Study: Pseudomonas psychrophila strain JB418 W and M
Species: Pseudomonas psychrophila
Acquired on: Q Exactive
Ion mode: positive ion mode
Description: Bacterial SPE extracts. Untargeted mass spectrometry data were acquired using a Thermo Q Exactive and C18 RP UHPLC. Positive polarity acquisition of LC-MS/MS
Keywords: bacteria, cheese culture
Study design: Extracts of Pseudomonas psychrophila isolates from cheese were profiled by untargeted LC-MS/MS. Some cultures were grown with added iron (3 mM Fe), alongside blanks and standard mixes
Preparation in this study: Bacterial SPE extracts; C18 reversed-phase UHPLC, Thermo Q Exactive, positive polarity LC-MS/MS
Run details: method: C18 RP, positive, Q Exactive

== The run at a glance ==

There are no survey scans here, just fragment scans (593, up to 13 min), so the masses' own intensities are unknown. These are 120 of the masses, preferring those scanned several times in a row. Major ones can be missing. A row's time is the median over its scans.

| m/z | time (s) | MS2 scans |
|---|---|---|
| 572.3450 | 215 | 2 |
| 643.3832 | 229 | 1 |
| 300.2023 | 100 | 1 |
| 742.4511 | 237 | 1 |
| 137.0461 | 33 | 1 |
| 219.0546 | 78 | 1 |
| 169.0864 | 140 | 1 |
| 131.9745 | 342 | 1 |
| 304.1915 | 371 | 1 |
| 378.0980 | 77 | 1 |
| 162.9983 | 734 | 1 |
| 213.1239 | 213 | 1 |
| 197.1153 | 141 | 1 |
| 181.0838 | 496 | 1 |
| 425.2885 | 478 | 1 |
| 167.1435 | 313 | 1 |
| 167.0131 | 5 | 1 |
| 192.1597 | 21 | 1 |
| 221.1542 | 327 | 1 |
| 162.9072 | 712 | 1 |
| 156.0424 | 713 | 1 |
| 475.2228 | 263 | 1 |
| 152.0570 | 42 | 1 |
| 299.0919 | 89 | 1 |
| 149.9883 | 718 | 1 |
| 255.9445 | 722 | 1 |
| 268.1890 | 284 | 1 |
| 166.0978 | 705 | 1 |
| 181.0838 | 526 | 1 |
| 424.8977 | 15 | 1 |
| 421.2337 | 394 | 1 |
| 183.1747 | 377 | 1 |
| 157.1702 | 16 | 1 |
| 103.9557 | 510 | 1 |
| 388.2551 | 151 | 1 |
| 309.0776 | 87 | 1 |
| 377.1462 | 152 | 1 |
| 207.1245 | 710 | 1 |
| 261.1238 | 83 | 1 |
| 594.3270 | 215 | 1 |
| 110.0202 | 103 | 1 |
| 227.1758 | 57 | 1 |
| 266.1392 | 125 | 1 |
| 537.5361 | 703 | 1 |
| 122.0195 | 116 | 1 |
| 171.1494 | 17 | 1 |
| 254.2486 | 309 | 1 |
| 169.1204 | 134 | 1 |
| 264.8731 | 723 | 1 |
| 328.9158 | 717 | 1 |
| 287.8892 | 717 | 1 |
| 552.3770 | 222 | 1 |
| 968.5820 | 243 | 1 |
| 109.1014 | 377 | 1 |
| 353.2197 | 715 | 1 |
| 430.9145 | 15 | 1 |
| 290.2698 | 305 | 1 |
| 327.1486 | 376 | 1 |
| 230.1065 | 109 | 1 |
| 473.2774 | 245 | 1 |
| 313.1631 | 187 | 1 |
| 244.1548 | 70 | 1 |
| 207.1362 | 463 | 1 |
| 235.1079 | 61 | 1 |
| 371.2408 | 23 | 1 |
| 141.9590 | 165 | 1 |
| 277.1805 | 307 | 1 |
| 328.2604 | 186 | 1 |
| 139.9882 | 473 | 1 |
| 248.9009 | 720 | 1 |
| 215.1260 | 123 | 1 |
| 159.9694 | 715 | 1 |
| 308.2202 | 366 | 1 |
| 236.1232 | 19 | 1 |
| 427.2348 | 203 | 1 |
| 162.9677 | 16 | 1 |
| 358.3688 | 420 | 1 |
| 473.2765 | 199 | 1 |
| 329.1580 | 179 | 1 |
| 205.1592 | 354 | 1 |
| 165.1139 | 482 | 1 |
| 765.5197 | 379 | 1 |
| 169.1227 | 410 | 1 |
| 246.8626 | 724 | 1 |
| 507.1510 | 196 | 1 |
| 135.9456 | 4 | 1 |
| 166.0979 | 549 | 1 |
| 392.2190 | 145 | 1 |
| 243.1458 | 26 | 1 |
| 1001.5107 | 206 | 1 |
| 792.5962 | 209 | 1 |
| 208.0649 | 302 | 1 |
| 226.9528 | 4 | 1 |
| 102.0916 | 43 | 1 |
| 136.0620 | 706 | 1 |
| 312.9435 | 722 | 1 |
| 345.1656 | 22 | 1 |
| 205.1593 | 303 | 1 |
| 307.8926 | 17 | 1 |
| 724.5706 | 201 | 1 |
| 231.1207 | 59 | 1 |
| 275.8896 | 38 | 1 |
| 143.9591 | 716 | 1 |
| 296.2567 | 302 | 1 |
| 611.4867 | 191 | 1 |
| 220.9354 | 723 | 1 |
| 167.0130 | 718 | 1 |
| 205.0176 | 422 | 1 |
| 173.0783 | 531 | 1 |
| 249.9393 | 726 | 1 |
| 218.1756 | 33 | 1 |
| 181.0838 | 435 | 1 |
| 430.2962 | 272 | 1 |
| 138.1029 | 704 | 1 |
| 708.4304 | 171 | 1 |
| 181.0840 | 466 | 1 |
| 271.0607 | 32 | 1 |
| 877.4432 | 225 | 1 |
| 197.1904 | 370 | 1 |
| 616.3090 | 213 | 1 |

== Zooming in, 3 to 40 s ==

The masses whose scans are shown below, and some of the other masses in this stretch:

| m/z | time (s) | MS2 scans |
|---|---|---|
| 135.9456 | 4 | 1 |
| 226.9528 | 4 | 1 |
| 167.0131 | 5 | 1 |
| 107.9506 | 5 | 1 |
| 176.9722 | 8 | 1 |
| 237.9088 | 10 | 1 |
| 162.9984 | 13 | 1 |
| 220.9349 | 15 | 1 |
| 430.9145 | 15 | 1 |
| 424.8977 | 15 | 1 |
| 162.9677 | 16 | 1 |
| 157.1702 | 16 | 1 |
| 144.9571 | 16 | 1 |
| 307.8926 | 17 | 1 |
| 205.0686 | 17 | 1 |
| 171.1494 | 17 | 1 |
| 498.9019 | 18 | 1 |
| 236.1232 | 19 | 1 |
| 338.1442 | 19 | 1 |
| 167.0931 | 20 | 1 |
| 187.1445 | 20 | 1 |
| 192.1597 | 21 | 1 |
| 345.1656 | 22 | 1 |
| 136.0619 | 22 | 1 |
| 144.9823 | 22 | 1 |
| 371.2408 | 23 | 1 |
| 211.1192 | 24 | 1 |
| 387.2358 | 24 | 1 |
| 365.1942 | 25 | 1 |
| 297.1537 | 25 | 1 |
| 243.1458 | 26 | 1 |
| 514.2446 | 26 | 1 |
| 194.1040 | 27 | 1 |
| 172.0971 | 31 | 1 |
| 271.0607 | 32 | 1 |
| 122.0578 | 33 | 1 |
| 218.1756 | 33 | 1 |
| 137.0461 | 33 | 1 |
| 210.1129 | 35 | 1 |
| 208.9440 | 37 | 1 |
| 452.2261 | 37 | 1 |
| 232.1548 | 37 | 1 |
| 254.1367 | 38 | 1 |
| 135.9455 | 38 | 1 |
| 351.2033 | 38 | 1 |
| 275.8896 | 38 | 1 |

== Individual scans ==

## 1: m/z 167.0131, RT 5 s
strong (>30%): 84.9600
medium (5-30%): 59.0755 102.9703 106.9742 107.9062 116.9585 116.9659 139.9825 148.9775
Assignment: Likely inorganic or metal-containing ion.

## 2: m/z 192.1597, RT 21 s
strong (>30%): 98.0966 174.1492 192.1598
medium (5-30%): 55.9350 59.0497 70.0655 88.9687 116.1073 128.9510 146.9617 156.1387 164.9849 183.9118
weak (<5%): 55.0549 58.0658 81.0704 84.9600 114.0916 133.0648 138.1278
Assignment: [M+H]+ of C9H21NO3, probably Triisopropanolamine, CC(O)CN(CC(C)O)CC(C)O. Likely class: Organonitrogen compounds.
Possible structures for C9H21NO3 [M+H]+ (probability): 0.83 Triisopropanolamine, CC(O)CN(CC(C)O)CC(C)O | 0.17 not listed
Assigned peaks: 55.0549 C4H7+ | 58.0658 C3H8N+ | 59.0497 C3H7O+ | 70.0655 C4H8N+ | 81.0704 C6H9+ | 98.0966 C6H12N+ | 114.0916 C6H12NO+ | 116.1073 C6H14NO+ loss of C3H8O2 | 138.1278 C9H16N+ loss of 3 H2O | 156.1387 C9H18NO+ loss of 2 H2O | 174.1492 C9H20NO2+ loss of H2O | 192.1598 precursor

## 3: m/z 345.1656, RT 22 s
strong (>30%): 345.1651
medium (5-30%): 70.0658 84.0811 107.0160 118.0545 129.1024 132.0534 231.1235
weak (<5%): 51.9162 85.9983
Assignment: Low-mass fragments fit 129.1024 C6H13N2O+, 84.0811 C5H10N+.

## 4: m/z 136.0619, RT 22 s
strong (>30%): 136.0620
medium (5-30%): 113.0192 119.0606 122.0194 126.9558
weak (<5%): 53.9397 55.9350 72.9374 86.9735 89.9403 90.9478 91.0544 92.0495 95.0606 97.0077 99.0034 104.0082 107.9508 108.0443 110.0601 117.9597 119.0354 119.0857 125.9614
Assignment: Ion formula probably C5H6N5+.

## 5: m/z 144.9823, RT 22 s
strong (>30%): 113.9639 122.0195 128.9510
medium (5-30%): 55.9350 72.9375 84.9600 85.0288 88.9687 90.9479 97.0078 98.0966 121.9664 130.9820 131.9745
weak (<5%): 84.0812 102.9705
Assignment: Likely inorganic or metal-containing ion.

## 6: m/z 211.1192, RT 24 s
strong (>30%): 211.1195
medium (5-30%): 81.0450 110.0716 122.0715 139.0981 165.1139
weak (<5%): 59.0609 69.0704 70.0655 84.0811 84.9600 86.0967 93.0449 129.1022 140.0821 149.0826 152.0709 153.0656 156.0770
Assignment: Ion C9H15N4O2+, likely [M+H]+ of C9H14N4O2; structure open.
Possible structures for C9H14N4O2 [M+H]+ (probability): 0.19 Cc1ncc(CNC(=O)C(C)O)c(N)n1 (in silico) | 0.81 not listed
Assigned peaks: 59.0609 C2H7N2+ | 69.0704 C5H9+ | 70.0655 C4H8N+ | 81.0450 C4H5N2+ | 84.0811 C5H10N+ | 86.0967 C5H12N+ | 93.0449 C5H5N2+ | 110.0716 C5H8N3+ | 122.0715 C6H8N3+ loss of C3H7NO2 | 129.1022 C6H13N2O+ loss of C3H2N2O | 139.0981 C6H11N4+ loss of C3H4O2 | 140.0821 C6H10N3O+ loss of C3H5NO | 149.0826 C7H9N4+ loss of C2H6O2 | 152.0709 C8H10NO2+ loss of CH5N3 | 153.0656 C7H9N2O2+ loss of C2H6N2 | 156.0770 C6H10N3O2+ loss of C3H5N | 165.1139 C8H13N4+ loss of CH2O2 | 211.1195 precursor

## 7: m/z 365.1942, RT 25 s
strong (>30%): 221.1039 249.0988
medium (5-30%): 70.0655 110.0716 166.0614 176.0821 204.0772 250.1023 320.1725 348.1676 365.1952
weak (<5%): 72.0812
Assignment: Ion C16H25N6O4+, likely [M+H]+ of C16H24N6O4; structure open.
Possible structures for C16H24N6O4 [M+H]+ (probability): 0.27 CC(C)C(NC(=O)C(Cc1cnc[nH]1)NC(=O)C1CCC(=O)N1)C(N)=O | 0.73 not listed
Assigned peaks: 70.0655 C4H8N+ | 72.0812 C4H10N+ | 110.0716 C5H8N3+ | 166.0614 C7H8N3O2+ | 176.0821 C9H10N3O+ | 204.0772 C10H10N3O2+ | 221.1039 C10H13N4O2+ | 249.0988 C11H13N4O3+ | 320.1725 C15H22N5O3+ loss of CH3NO | 348.1676 C16H22N5O4+ loss of NH3 | 365.1952 precursor

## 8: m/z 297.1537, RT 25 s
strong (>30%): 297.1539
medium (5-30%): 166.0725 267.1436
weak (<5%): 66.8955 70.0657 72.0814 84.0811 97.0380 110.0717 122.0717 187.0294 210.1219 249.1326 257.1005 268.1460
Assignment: Neutral losses: CH2O to 267.1436. Low-mass fragments fit 110.0717 C5H8N3+, 84.0811 C5H10N+, 70.0657 C4H8N+.

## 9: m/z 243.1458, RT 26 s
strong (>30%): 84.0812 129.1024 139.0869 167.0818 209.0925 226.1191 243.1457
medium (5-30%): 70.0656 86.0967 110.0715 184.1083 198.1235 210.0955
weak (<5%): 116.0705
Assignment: Ion formula C10H19N4O3+; adduct and structure open. Likely class: Carboxylic acids and derivatives.
Possible structures for C10H18N4O3 [M+H]+ (probability): 0.29 2-amino-N-(2-oxoazepan-3-yl)butanediamide, NC(=O)CC(N)C(=O)NC1CCCCNC1=O | 0.03 2-[5-(4-aminobutyl)-3,6-dioxopiperazin-2-yl]acetamide, NCCCCC1NC(=O)C(CC(N)=O)NC1=O (in silico) | 0.68 not listed
Assigned peaks: 70.0656 C4H8N+ | 84.0812 C5H10N+ | 86.0967 C5H12N+ | 110.0715 C5H8N3+ | 116.0705 C5H10NO2+ | 129.1024 C6H13N2O+ | 139.0869 C7H11N2O+ | 167.0818 C8H11N2O2+ loss of C2H8N2O | 184.1083 C8H14N3O2+ loss of C2H5NO | 198.1235 C9H16N3O2+ loss of CH3NO | 226.1191 C10H16N3O3+ loss of NH3 | 243.1457 precursor

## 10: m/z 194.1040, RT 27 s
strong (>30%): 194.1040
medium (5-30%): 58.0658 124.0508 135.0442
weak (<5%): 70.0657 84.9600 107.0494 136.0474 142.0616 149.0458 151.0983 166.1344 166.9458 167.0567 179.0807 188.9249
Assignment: Ion C8H12N5O+, likely [M+H]+ of C8H11N5O; structure open.

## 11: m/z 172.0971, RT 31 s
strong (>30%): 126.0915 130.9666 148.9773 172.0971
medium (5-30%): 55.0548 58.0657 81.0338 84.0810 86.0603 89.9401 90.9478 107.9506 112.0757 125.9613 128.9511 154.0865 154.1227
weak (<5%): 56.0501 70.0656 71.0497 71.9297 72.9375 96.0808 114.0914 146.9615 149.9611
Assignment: Ion formula C8H14NO3+; adduct and structure open.

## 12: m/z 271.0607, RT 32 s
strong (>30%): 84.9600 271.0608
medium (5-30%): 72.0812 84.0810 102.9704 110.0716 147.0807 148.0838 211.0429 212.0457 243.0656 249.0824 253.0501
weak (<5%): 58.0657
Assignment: Low-mass fragments fit 110.0716 C5H8N3+, 84.0810 C5H10N+, 72.0812 C4H10N+.

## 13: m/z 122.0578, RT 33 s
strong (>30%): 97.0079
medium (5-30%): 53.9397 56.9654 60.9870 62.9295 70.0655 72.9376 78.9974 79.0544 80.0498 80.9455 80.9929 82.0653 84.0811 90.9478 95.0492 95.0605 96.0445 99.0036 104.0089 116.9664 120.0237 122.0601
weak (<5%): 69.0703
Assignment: Low-mass fragments fit 82.0653 C5H8N+, 80.0498 C5H6N+, 70.0655 C4H8N+.

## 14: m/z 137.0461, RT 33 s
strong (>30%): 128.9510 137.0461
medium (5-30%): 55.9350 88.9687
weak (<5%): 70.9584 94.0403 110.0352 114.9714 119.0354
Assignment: Ion formula C5H5N4O+; adduct and structure open. A better scan would help confirm this.

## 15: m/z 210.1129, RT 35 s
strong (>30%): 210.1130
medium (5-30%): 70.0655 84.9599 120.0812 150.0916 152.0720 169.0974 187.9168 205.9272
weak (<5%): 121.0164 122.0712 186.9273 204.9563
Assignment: Ion C11H16NO3+, likely [M+H]+ of C11H15NO3; structure open.

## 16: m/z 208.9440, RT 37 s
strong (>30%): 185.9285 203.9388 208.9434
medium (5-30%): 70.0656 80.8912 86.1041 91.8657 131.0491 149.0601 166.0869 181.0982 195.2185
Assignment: Likely inorganic or metal-containing ion.

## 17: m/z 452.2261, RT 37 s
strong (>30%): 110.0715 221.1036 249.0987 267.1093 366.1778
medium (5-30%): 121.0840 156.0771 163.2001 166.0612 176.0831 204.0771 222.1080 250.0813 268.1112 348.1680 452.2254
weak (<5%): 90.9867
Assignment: Ion formula probably C19H30N7O6+.
Possible structures for C19H29N7O6 [M+H]+ (probability): 0.17 C=C(NC(=O)C(NC(=O)C(Cc1cnc[nH]1)NC(=O)C(N)CCC(=O)O)C(C)C)C(N)=O (in silico) | 0.83 not listed
Assigned peaks: 110.0715 C5H8N3+ | 156.0771 C6H10N3O2+ | 166.0612 C7H8N3O2+ | 176.0831 C9H10N3O+ | 204.0771 C10H10N3O2+ | 221.1036 C10H13N4O2+ | 249.0987 C11H13N4O3+ | 267.1093 C11H15N4O4+ | 348.1680 C16H22N5O4+ | 366.1778 C16H24N5O5+ loss of C3H6N2O | 452.2254 precursor

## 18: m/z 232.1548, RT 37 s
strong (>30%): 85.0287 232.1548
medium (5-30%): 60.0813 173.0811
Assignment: Level 3: CAR 4:0 | C11H21NO4 | [M+H]+.
Assigned peaks: 60.0813 C3H10N+ | 85.0287 C4H5O2+ | 173.0811 C8H13O4+ loss of C3H9N | 232.1548 precursor

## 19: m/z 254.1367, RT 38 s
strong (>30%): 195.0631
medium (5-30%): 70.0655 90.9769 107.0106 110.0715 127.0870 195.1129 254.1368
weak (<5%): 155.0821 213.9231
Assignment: Appears at about the same time as scan 18, and the two masses fit one molecule, C11H21NO4, as [M+H]+ there and [M+Na]+ here. Tentatively the lipid CAR 4:0 (C11H21NO4, [M+Na]+).
Assigned peaks: 70.0655 C4H8N+ | 107.0106 C4H4NaO2+ | 195.0631 C8H12NaO4+ loss of C3H9N | 254.1368 precursor

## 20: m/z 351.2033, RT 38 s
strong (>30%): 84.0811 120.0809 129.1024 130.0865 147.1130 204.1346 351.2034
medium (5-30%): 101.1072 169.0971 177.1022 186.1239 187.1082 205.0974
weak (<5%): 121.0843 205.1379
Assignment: [M+H]+ of C17H26N4O4; a weak lead is phenylalanylglycyllysine, NCCCCC(NC(=O)CNC(=O)C(N)Cc1ccccc1)C(=O)O or something close to it. Likely class: Polypeptides.
Assigned peaks: 84.0811 C5H10N+ | 101.1072 C5H13N2+ | 120.0809 C8H10N+ | 129.1024 C6H13N2O+ | 130.0865 C6H12NO2+ | 147.1130 C6H15N2O2+ | 169.0971 C8H13N2O2+ | 177.1022 C10H13N2O+ | 186.1239 C8H16N3O2+ | 187.1082 C8H15N2O3+ | 204.1346 C8H18N3O3+ | 205.0974 C11H13N2O2+ | 351.2034 precursor

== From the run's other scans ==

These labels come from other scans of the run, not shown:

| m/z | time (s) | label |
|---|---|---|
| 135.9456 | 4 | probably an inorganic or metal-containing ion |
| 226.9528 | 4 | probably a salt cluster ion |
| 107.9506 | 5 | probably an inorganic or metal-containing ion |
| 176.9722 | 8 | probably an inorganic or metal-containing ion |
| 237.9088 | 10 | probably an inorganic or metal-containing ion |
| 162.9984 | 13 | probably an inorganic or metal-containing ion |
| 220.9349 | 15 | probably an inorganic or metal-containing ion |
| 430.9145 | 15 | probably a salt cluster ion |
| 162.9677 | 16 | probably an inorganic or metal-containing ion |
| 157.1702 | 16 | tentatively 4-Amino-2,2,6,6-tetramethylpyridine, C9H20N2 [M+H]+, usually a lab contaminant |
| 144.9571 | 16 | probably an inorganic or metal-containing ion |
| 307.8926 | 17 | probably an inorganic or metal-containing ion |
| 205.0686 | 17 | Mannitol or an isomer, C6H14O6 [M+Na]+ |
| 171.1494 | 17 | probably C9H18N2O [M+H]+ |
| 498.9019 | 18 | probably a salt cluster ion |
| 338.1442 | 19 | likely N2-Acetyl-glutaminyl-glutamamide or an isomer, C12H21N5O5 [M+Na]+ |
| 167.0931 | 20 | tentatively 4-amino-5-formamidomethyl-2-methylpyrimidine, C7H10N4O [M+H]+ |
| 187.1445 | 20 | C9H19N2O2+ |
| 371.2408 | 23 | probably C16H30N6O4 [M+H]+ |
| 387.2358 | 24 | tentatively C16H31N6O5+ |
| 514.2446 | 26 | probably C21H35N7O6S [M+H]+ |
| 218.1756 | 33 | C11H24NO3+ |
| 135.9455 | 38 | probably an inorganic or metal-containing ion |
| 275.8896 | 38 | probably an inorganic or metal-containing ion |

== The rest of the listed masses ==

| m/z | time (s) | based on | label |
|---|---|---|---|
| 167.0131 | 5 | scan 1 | probably an inorganic or metal-containing ion |
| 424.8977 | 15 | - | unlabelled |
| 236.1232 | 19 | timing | probably [M+2Na-H]+ of the molecule that gives 192.1597 (likely Triisopropanolamine), usually a lab contaminant |
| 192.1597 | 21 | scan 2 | likely Triisopropanolamine, C9H21NO3 [M+H]+, usually a lab contaminant |
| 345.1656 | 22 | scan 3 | unlabelled |
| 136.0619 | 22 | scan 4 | tentatively C5H6N5+ |
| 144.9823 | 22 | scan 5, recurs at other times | probably an inorganic or metal-containing ion (perhaps background, or a peak's tail) |
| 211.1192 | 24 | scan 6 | probably C9H14N4O2 [M+H]+ |
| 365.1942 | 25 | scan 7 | probably C16H24N6O4 [M+H]+ |
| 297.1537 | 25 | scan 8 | unlabelled |
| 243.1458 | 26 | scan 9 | C10H19N4O3+ |
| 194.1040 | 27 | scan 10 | probably C8H11N5O [M+H]+ |
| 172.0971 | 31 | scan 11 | probably C8H14NO3+ |
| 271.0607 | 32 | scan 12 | unlabelled |
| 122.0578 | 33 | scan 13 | unlabelled |
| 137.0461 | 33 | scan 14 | probably C5H5N4O+ |
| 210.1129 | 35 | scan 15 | probably C11H15NO3 [M+H]+ |
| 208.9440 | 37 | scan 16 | probably an inorganic or metal-containing ion |
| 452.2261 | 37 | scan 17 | tentatively C19H30N7O6+ |
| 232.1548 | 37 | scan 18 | CAR 4:0, C11H21NO4 [M+H]+ |
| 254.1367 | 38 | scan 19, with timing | probably [M+Na]+ of the molecule that gives 232.1548 (CAR 4:0) |
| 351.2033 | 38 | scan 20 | tentatively phenylalanylglycyllysine or an isomer, C17H26N4O4 [M+H]+ |

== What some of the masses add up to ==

- At 21 s, 2 masses probably come from one molecule, likely Triisopropanolamine (C9H21NO3), usually a lab contaminant: 192.1597 [M+H]+ and 236.1232 [M+2Na-H]+.
- At 37 s, 2 masses probably come from one molecule, CAR 4:0 (C11H21NO4): 232.1548 [M+H]+ and 254.1367 [M+Na]+.